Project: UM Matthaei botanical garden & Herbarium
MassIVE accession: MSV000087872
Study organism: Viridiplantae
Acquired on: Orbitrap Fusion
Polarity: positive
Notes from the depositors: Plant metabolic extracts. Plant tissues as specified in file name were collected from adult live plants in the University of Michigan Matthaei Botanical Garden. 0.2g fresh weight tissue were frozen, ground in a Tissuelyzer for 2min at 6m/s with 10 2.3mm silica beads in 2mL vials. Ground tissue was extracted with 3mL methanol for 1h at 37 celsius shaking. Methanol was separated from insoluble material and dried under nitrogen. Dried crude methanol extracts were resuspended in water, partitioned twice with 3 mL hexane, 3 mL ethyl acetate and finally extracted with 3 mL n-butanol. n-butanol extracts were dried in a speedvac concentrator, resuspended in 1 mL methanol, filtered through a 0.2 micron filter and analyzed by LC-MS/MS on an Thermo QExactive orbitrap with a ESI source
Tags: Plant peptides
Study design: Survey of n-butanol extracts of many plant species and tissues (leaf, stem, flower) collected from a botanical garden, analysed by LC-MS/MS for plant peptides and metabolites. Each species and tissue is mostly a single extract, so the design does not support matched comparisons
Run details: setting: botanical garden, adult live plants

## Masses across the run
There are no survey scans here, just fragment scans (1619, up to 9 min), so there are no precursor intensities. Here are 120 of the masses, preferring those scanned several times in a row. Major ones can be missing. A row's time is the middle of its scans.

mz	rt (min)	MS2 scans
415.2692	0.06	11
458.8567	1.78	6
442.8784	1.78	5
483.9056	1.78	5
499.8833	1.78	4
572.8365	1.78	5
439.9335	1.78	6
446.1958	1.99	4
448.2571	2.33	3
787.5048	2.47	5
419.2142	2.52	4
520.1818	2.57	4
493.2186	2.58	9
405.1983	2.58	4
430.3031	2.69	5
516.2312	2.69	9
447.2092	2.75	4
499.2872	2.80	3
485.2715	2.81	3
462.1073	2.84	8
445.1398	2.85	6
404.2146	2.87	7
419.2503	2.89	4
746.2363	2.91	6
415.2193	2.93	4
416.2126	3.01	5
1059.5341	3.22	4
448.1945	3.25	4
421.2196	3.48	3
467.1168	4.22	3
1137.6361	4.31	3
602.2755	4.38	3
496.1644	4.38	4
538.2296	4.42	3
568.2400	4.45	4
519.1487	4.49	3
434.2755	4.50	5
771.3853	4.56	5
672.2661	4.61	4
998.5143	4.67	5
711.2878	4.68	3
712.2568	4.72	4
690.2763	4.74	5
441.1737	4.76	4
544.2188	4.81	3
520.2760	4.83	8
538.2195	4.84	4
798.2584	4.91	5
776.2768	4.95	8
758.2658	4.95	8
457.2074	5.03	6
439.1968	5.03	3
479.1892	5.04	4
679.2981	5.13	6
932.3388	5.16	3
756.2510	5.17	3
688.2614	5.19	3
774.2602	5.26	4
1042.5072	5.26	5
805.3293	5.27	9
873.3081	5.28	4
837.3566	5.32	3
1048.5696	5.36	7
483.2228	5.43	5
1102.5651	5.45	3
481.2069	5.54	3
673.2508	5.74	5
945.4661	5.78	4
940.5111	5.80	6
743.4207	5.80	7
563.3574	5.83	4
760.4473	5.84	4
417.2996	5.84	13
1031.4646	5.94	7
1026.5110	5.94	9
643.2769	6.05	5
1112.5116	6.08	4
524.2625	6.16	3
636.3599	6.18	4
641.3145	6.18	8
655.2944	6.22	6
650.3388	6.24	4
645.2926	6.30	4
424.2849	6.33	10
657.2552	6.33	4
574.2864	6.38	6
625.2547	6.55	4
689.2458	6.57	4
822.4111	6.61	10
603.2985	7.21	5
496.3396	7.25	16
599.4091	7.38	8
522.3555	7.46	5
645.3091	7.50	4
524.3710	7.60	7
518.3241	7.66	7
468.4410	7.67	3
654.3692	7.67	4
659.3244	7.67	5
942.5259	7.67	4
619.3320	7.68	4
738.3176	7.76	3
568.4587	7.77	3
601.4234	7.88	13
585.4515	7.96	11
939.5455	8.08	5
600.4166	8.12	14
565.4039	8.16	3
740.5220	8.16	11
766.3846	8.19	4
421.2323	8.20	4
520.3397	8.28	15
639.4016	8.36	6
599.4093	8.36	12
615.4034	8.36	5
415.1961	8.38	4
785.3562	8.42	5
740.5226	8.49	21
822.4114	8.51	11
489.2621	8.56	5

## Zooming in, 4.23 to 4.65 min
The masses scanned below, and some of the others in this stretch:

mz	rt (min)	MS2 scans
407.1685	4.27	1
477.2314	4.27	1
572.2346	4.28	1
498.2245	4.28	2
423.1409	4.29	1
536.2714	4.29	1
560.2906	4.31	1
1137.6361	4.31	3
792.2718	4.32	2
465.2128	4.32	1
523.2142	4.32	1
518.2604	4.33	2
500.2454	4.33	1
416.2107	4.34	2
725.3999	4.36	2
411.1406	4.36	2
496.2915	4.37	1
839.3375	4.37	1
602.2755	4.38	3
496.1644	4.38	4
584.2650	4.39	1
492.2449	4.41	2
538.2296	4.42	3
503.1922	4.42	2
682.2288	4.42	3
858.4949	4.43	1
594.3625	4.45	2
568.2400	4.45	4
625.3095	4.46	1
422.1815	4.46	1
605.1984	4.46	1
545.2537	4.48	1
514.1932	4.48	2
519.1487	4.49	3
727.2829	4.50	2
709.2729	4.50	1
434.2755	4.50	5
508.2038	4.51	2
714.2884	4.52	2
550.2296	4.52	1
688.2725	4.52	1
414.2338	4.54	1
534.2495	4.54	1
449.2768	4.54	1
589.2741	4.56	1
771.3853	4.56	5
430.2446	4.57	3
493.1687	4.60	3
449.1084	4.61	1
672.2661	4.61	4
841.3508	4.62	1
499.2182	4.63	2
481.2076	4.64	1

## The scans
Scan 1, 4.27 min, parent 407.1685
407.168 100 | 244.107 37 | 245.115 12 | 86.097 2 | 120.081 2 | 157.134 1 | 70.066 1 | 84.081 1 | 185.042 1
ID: Losses from the precursor: C6H10O5 to 245.115. Small ions: 86.097 C5H12N+.

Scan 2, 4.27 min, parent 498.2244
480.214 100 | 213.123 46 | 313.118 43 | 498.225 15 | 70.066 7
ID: Best ion formula, uncertain: C26H32N3O7+.
Fragment ions:
  70.066 = C4H8N+
  213.123 = C10H17N2O3+
  313.118 = C17H17N2O4+ (C9H15NO3 lost)
  480.214 = C26H30N3O6+ (H2O lost)
  498.225 = C26H32N3O7+ (precursor)

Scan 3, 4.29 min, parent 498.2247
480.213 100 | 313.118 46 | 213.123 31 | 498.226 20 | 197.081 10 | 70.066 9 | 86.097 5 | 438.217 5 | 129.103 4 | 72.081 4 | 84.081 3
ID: Best ion formula, uncertain: C26H32N3O7+.
Fragment ions:
  70.066 = C4H8N+
  86.097 = C5H12N+
  129.103 = C6H13N2O+
  197.081 = C10H13O4+
  213.123 = C10H17N2O3+
  313.118 = C17H17N2O4+ (C9H15NO3 lost)
  480.213 = C26H30N3O6+ (H2O lost)
  498.226 = C26H32N3O7+ (precursor)

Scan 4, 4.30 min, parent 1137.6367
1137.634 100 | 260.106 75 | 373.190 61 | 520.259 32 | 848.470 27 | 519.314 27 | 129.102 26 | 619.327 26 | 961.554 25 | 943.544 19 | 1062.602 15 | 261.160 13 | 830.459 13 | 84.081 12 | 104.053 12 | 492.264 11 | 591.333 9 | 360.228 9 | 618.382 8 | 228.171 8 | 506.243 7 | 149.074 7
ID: Tentatively CCC(C)C(NC(=O)C(CCC(N)=O)NC(=O)C(N)CCSC)C(=O)NC(Cc1ccccc1)C(=O)NC(C(=O)NC(CCCCN)C(=O)NC(C(=O)NC(CC(C)C)C(=O)NC(C(=O)NCC(=O)O)C(C)O)C(C)O)C(C)C or a related isomer (C52H88N12O14S, [M+H]+).
Fragment ions:
  84.081 = C5H10N+
  104.053 = C4H10NS+
  129.102 = C6H13N2O+
  149.074 = C5H13N2OS+
  228.171 = C11H22N3O2+
  1062.602 = C50H84N11O12S+ (C2H5NO2 lost)
  1137.634 = C52H89N12O14S+ (precursor)

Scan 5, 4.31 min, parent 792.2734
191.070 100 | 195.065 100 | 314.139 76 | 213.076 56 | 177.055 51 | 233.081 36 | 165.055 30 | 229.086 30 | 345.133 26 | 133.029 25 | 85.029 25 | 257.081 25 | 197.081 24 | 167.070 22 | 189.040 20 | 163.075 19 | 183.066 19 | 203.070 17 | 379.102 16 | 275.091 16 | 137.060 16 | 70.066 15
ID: Best ion formula, uncertain: C37H46NO18+.
Fragment ions:
  70.066 = C4H8N+
  85.029 = C4H5O2+
  133.029 = C8H5O2+
  137.060 = C8H9O2+
  163.075 = C10H11O2+
  165.055 = C9H9O3+
  167.070 = C9H11O3+
  177.055 = C10H9O3+
  183.066 = C9H11O4+
  189.040 = C7H9O6+
  191.070 = C11H11O3+
  195.065 = C10H11O4+
  197.081 = C10H13O4+
  203.070 = C12H11O3+
  213.076 = C10H13O5+
  229.086 = C14H13O3+
  233.081 = C13H13O4+
  257.081 = C15H13O4+
  275.091 = C15H15O5+
  314.139 = C18H20NO4+
  345.133 = C19H21O6+
  379.102 = C18H19O9+

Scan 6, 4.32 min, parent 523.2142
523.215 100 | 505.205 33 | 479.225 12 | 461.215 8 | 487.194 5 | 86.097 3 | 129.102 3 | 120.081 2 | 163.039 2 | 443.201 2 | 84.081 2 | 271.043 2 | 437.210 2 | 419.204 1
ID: Losses from the precursor: H2O to 505.205, 2 H2O to 487.194, CO2 to 479.225. Ranked ion formulas (unconfirmed): C21H35N2O13+ 0.69. Top candidate: [M+H]+ of C21H34N2O13. Assuming C21H35N2O13+: assigned ions: 505.205 C21H33N2O12+, 487.194 C21H31N2O11+, 479.225 C20H35N2O11+, 461.215 C20H33N2O10+, 419.204 C18H31N2O9+, 163.039 C9H7O3+, 129.102 C6H13N2O+, 120.081 C8H10N+, 86.097 C5H12N+, 84.081 C5H10N+.

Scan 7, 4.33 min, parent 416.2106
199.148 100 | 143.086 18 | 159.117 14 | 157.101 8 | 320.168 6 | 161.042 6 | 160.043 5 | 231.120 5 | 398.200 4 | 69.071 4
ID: Ranked ion formulas (unconfirmed): C20H34NO6S+ 0.90. Assuming C20H34NO6S+: assigned ions: 320.168 C18H26NO2S+, 199.148 C15H19+, 161.042 C10H9S+, 160.043 C6H10NO2S+, 159.117 C12H15+, 157.101 C12H13+, 143.086 C11H11+.

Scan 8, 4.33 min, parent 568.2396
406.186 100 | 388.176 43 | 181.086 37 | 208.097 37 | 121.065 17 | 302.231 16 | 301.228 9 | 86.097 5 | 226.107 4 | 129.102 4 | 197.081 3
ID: Likely formula C27H37NO12 ([M+H]+, ion C27H38NO12+).
Fragment ions:
  86.097 = C5H12N+
  121.065 = C8H9O+
  181.086 = C10H13O3+
  208.097 = C11H14NO3+
  226.107 = C11H16NO4+
  388.176 = C21H26NO6+ (C6H12O6 lost)
  406.186 = C21H28NO7+ (C6H10O5 lost)

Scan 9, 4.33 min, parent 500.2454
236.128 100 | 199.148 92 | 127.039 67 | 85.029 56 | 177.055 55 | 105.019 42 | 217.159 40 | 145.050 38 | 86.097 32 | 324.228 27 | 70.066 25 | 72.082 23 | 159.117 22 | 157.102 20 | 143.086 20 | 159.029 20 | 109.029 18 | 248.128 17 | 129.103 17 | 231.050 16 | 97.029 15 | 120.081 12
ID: Small ions: 159.117 C12H15+, 157.102 C12H13+, 143.086 C11H11+, 129.103 C6H13N2O+, 127.039 C6H7O3+, 120.081 C8H10N+, 109.029 C6H5O2+, 105.019 C3H5O4+, 97.029 C5H5O2+, 86.097 C5H12N+, 85.029 C4H5O2+, 72.082 C4H10N+, 70.066 C4H8N+. Commonly read as 86.097 (leucine or isoleucine immonium), 70.066 (proline immonium), though other structures fit.

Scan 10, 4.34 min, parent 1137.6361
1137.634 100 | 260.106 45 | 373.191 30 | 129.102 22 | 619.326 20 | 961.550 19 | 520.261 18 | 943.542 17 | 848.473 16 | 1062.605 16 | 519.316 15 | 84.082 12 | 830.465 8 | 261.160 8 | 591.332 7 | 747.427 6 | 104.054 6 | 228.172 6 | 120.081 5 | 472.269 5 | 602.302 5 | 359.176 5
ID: Tentatively CCC(C)C(NC(=O)C(CCC(N)=O)NC(=O)C(N)CCSC)C(=O)NC(Cc1ccccc1)C(=O)NC(C(=O)NC(CCCCN)C(=O)NC(C(=O)NC(CC(C)C)C(=O)NC(C(=O)NCC(=O)O)C(C)O)C(C)O)C(C)C or a related isomer (C52H88N12O14S, [M+H]+).
Fragment ions:
  84.082 = C5H10N+
  104.054 = C4H10NS+
  120.081 = C8H10N+
  129.102 = C6H13N2O+
  1062.605 = C50H84N11O12S+ (C2H5NO2 lost)
  1137.634 = C52H89N12O14S+ (precursor)

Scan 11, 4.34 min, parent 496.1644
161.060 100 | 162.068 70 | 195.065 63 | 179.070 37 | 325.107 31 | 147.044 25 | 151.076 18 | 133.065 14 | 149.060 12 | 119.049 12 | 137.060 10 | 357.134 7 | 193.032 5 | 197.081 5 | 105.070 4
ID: Ranked ion formulas (unconfirmed): C23H30NO9S+ 0.44.

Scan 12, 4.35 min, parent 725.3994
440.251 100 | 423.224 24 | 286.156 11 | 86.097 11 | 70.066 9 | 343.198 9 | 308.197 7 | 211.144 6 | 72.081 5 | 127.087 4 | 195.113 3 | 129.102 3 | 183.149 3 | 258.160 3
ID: Best ion formula, uncertain: C36H53N8O8+.
Fragment ions:
  70.066 = C4H8N+
  72.081 = C4H10N+
  86.097 = C5H12N+
  211.144 = C11H19N2O2+
  286.156 = C16H20N3O2+
  308.197 = C16H26N3O3+
  343.198 = C15H27N4O5+
  423.224 = C20H31N4O6+
  440.251 = C20H34N5O6+

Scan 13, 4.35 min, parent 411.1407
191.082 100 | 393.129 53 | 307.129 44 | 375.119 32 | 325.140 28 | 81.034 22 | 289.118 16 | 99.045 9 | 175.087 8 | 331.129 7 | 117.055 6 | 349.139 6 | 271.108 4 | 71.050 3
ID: Likely formula C18H22N2O9 ([M+H]+, ion C18H23N2O9+).
Fragment ions:
  81.034 = C5H5O+
  99.045 = C5H7O2+
  117.055 = C5H9O3+
  175.087 = C10H11N2O+
  191.082 = C10H11N2O2+
  271.108 = C15H15N2O3+ (C3H8O6 lost)
  289.118 = C15H17N2O4+ (C3H6O5 lost)
  307.129 = C15H19N2O5+ (C3H4O4 lost)
  325.140 = C15H21N2O6+ (C3H2O3 lost)
  331.129 = C17H19N2O5+ (CH4O4 lost)
  349.139 = C17H21N2O6+ (CH2O3 lost)
  375.119 = C18H19N2O7+ (2 H2O lost)
  393.129 = C18H21N2O8+ (H2O lost)
Chance of each structure for C18H22N2O9 [M+H]+:
  Cc1cc2[nH]c(=O)c(=O)n(CC(O)C(O)C(O)COC(=O)CC(=O)O)c2cc1C (in silico), p=19%
  something else, p=81%

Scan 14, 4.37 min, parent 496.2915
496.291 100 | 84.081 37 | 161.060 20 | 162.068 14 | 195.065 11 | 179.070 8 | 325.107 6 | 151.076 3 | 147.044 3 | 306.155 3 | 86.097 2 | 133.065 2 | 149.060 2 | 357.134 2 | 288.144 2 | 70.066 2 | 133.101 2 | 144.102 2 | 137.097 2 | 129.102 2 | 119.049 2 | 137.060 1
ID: Ranked ion formulas (unconfirmed): C26H42NO8+ 0.65. Assuming C26H42NO8+: fragments: 306.155 C13H24NO7+, 288.144 C13H22NO6+, 195.065 C10H11O4+, 179.070 C10H11O3+, 161.060 C10H9O2+, 151.076 C9H11O2+, 149.060 C9H9O2+, 147.044 C9H7O2+, 144.102 C7H14NO2+, 137.097 C9H13O+, 133.101 C10H13+, 133.065 C9H9O+, 119.049 C8H7O+, 86.097 C5H12N+, 84.081 C5H10N+, 70.066 C4H8N+.

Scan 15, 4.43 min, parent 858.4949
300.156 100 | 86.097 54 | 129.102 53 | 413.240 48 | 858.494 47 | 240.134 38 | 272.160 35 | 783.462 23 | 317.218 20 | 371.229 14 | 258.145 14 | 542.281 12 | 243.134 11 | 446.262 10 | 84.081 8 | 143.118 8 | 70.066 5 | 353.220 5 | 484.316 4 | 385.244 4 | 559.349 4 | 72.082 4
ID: Losses from the precursor: C2H5NO2 to 783.462. Small ions: 143.118 C7H15N2O+, 129.102 C6H13N2O+, 86.097 C5H12N+, 84.081 C5H10N+. Commonly read as 86.097 (leucine or isoleucine immonium), though other structures fit.

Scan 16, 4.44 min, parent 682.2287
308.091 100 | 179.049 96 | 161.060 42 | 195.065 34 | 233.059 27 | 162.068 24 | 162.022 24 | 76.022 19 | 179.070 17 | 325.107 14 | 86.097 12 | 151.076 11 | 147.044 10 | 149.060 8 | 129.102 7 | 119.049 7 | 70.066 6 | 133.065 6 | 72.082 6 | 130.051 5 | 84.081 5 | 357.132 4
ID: Composition C30H40N3O13S+; not identified further. Class: Carboxylic acids and derivatives.
Fragment ions:
  70.066 = C4H8N+
  72.082 = C4H10N+
  76.022 = C2H6NS+
  84.081 = C5H10N+
  86.097 = C5H12N+
  119.049 = C8H7O+
  129.102 = C6H13N2O+
  130.051 = C5H8NO3+
  133.065 = C9H9O+
  147.044 = C9H7O2+
  149.060 = C9H9O2+
  151.076 = C9H11O2+
  161.060 = C10H9O2+
  162.022 = C5H8NO3S+
  162.068 = C10H10O2+•
  179.070 = C10H11O3+
  195.065 = C10H11O4+

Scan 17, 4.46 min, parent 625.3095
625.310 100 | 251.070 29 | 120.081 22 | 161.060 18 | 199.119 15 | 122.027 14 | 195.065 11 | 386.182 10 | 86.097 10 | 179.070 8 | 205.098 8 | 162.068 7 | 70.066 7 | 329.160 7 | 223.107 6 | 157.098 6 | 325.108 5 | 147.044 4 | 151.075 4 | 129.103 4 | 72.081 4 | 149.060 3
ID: Small ions: 157.098 C7H13N2O2+, 129.103 C6H13N2O+, 120.081 C8H10N+, 86.097 C5H12N+, 72.081 C4H10N+, 70.066 C4H8N+. Commonly read as 120.081 (phenylalanine immonium), 86.097 (leucine or isoleucine immonium), 70.066 (proline immonium), though other structures fit.

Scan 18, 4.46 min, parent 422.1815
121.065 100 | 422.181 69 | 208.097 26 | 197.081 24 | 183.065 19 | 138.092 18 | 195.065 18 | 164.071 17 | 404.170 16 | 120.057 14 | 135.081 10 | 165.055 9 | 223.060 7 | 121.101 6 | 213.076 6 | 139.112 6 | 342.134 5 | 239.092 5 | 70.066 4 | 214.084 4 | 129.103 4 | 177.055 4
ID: Composition C21H28NO8+; not identified further.
Fragment ions:
  70.066 = C4H8N+
  120.057 = C8H8O+•
  121.065 = C8H9O+
  121.101 = C9H13+
  135.081 = C9H11O+
  138.092 = C8H12NO+
  139.112 = C9H15O+
  164.071 = C9H10NO2+
  165.055 = C9H9O3+
  177.055 = C10H9O3+
  183.065 = C9H11O4+
  195.065 = C10H11O4+
  197.081 = C10H13O4+
  208.097 = C11H14NO3+
  213.076 = C10H13O5+
  223.060 = C11H11O5+ (C10H17NO3 lost)
  239.092 = C12H15O5+ (C9H13NO3 lost)
  342.134 = C19H20NO5+
  404.170 = C21H26NO7+ (H2O lost)
  422.181 = C21H28NO8+ (precursor)

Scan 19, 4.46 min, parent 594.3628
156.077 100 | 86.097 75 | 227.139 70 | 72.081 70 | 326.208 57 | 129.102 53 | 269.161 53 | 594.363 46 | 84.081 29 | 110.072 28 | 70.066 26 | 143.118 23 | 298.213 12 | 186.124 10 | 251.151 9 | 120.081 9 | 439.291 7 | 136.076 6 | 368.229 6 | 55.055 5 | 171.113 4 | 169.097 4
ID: Small ions: 156.077 C6H10N3O2+, 143.118 C7H15N2O+, 136.076 C8H10NO+, 129.102 C6H13N2O+, 120.081 C8H10N+, 110.072 C5H8N3+, 86.097 C5H12N+, 84.081 C5H10N+, 72.081 C4H10N+, 70.066 C4H8N+. Commonly read as 110.072 (histidine immonium), 86.097 (leucine or isoleucine immonium), 84.081 (lysine or pipecolate immonium), though other structures fit.

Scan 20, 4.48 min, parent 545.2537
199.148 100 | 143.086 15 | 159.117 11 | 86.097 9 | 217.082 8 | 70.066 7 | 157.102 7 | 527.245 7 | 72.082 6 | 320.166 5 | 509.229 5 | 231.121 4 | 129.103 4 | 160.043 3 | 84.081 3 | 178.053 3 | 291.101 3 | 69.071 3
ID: Formula C24H30F2N10O3 ([M+H]+), rings plus double bonds: 14. No structure assigned.
Fragment ions:
  70.066 = C4H8N+
  72.082 = C4H10N+
  86.097 = C5H12N+
  129.103 = C6H13N2O+
  159.117 = C12H15+
  217.082 = C14H11F2+
  231.121 = C7H15N6O3+
  527.245 = C24H29F2N10O2+ (H2O lost)

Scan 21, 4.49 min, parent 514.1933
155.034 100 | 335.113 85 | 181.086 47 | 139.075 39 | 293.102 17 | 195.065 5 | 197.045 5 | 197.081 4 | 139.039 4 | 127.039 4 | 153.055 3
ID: Likely formula C23H28O12 ([M+NH4]+, ion C23H32NO12+).
Fragment ions:
  139.075 = C8H11O2+
  155.034 = C7H7O4+
  181.086 = C10H13O3+
  195.065 = C10H11O4+
  197.045 = C9H9O5+
  197.081 = C10H13O4+
  293.102 = C15H17O6+
  335.113 = C17H19O7+ (C6H13NO5 lost)

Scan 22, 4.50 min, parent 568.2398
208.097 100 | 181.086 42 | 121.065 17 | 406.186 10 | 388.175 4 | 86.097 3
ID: Likely formula C27H37NO12 ([M+H]+, ion C27H38NO12+).
Fragment ions:
  121.065 = C8H9O+
  181.086 = C10H13O3+
  208.097 = C11H14NO3+
  388.175 = C21H26NO6+ (C6H12O6 lost)
  406.186 = C21H28NO7+ (C6H10O5 lost)

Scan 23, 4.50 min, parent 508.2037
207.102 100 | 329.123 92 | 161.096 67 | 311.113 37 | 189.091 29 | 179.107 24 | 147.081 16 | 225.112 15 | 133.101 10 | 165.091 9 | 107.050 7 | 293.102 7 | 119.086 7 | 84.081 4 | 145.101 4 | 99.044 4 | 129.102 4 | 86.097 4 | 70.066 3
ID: Likely formula C21H30O13 ([M+NH4]+, ion C21H34NO13+).
Fragment ions:
  107.050 = C7H7O+
  119.086 = C9H11+
  133.101 = C10H13+
  145.101 = C11H13+
  147.081 = C10H11O+
  161.096 = C11H13O+
  165.091 = C10H13O2+
  179.107 = C11H15O2+
  189.091 = C12H13O2+
  207.102 = C12H15O3+
  225.112 = C12H17O4+
  311.113 = C15H19O7+ (C6H15NO6 lost)
  329.123 = C15H21O8+ (C6H13NO5 lost)

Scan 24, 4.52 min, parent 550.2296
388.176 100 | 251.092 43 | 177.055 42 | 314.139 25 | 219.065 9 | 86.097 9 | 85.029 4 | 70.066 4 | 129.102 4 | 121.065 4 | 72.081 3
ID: Likely formula C27H35NO11 ([M+H]+, ion C27H36NO11+).
Fragment ions:
  85.029 = C4H5O2+
  86.097 = C5H12N+
  177.055 = C10H9O3+
  219.065 = C12H11O4+
  251.092 = C13H15O5+
  314.139 = C18H20NO4+
  388.176 = C21H26NO6+ (C6H10O5 lost)

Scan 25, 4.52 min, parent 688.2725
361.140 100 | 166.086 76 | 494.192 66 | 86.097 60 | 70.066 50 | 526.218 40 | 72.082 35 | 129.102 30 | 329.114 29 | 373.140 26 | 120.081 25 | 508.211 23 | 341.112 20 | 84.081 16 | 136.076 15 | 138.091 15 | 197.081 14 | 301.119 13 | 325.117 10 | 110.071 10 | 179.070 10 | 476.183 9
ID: Best ion formula, uncertain: C33H42N3O13+.
Fragment ions:
  70.066 = C4H8N+
  72.082 = C4H10N+
  84.081 = C5H10N+
  86.097 = C5H12N+
  110.071 = C5H8N3+
  120.081 = C8H10N+
  129.102 = C6H13N2O+
  136.076 = C8H10NO+
  138.091 = C8H12NO+
  166.086 = C9H12NO2+
  197.081 = C10H13O4+
  301.119 = C16H17N2O4+
  325.117 = C15H19NO7+•
  329.114 = C17H17N2O5+
  341.112 = C18H17N2O5+
  361.140 = C18H21N2O6+
  373.140 = C19H21N2O6+
  476.183 = C26H26N3O6+
  494.192 = C26H28N3O7+ (C7H14O6 lost)
  526.218 = C27H32N3O8+ (C6H10O5 lost)

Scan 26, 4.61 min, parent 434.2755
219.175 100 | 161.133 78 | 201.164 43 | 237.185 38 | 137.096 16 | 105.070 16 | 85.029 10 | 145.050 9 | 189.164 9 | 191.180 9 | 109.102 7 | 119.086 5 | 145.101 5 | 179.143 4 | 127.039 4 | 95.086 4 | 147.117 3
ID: Level 3: related to the [M+NH4]+ ion of a known compound, CC(=O)CCC1=C(C)C(OC2OC(CO)C(O)C(O)C2O)C(O)CC1(C)C, with +C2H4 (+28.0313 Da). Formula C21H36O8, [M+NH4]+. The scaffold is a hypothesis.
Fragment ions:
  85.029 = C4H5O2+
  95.086 = C7H11+
  105.070 = C8H9+
  109.102 = C8H13+
  119.086 = C9H11+
  137.096 = C9H13O+
  145.050 = C6H9O4+
  145.101 = C11H13+
  147.117 = C11H15+
  161.133 = C12H17+
  179.143 = C12H19O+
  191.180 = C14H23+
  201.164 = C15H21+
  219.175 = C15H23O+
  237.185 = C15H25O2+ (C6H15NO6 lost)

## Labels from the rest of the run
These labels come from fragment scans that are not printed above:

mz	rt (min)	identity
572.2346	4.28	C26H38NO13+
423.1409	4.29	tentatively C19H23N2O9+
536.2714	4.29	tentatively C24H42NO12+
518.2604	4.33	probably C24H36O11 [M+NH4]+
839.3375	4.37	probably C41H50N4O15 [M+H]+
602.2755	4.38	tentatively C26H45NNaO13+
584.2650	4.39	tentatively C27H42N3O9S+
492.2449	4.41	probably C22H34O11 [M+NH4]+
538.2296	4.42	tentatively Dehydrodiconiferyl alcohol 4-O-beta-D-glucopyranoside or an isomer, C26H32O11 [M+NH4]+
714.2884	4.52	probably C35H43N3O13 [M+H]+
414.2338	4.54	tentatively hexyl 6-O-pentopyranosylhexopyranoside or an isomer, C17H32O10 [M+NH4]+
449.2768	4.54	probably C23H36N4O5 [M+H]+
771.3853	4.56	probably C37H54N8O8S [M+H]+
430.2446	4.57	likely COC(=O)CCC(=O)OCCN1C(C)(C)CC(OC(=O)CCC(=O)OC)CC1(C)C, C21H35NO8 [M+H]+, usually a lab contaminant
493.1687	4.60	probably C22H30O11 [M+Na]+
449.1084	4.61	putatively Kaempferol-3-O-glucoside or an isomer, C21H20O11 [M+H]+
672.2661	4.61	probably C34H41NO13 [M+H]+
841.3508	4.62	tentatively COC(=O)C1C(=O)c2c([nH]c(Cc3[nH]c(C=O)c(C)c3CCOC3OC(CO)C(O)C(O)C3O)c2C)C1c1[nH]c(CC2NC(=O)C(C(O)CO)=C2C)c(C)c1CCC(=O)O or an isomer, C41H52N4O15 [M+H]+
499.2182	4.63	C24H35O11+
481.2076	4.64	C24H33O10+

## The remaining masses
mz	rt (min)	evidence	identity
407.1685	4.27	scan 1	unlabelled
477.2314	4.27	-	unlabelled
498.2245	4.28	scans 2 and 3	tentatively C26H32N3O7+
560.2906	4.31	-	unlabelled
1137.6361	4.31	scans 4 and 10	tentatively CCC(C)C(NC(=O)C(CCC(N)=O)NC(=O)C(N)CCSC)C(=O)NC(Cc1ccccc1)C(=O)NC(C(=O)NC(CCCCN)C(=O)NC(C(=O)NC(CC(C)C)C(=O)NC(C(=O)NCC(=O)O)C(C)O)C(C)O)C(C)C or an isomer, C52H88N12O14S [M+H]+
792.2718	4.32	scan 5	tentatively C37H46NO18+
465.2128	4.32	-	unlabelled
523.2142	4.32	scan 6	unlabelled
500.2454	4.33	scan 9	unlabelled
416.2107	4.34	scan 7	unlabelled
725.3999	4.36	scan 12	tentatively C36H53N8O8+
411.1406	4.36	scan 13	probably C18H22N2O9 [M+H]+
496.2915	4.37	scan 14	unlabelled
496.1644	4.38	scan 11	unlabelled
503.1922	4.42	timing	probably [M+H-H2O]+ of the molecule that gives 538.2296 (C26H32O11)
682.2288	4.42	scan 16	C30H40N3O13S+
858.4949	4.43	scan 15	unlabelled
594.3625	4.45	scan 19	unlabelled
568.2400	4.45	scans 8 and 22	probably C27H37NO12 [M+H]+
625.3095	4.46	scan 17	unlabelled
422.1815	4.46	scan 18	C21H28NO8+
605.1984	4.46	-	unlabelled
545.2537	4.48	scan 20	probably C24H30F2N10O3 [M+H]+
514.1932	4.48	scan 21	probably C23H28O12 [M+NH4]+
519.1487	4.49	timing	probably [M+Na]+ of the molecule that gives 514.1932 (C23H28O12)
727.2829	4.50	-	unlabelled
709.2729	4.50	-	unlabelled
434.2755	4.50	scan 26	probably C21H36O8 [M+NH4]+
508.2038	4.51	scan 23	probably C21H30O13 [M+NH4]+
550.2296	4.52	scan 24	probably C27H35NO11 [M+H]+
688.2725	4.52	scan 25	tentatively C33H42N3O13+
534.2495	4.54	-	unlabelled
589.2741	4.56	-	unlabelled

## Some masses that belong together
- At 4.42 min, 2 masses probably come from one molecule, tentatively Dehydrodiconiferyl alcohol 4-O-beta-D-glucopyranoside or an isomer (C26H32O11): 538.2296 [M+NH4]+ and 503.1922 [M+H-H2O]+.
- At 4.48 min, 2 masses probably come from one molecule, C23H28O12: 514.1932 [M+NH4]+ and 519.1487 [M+Na]+.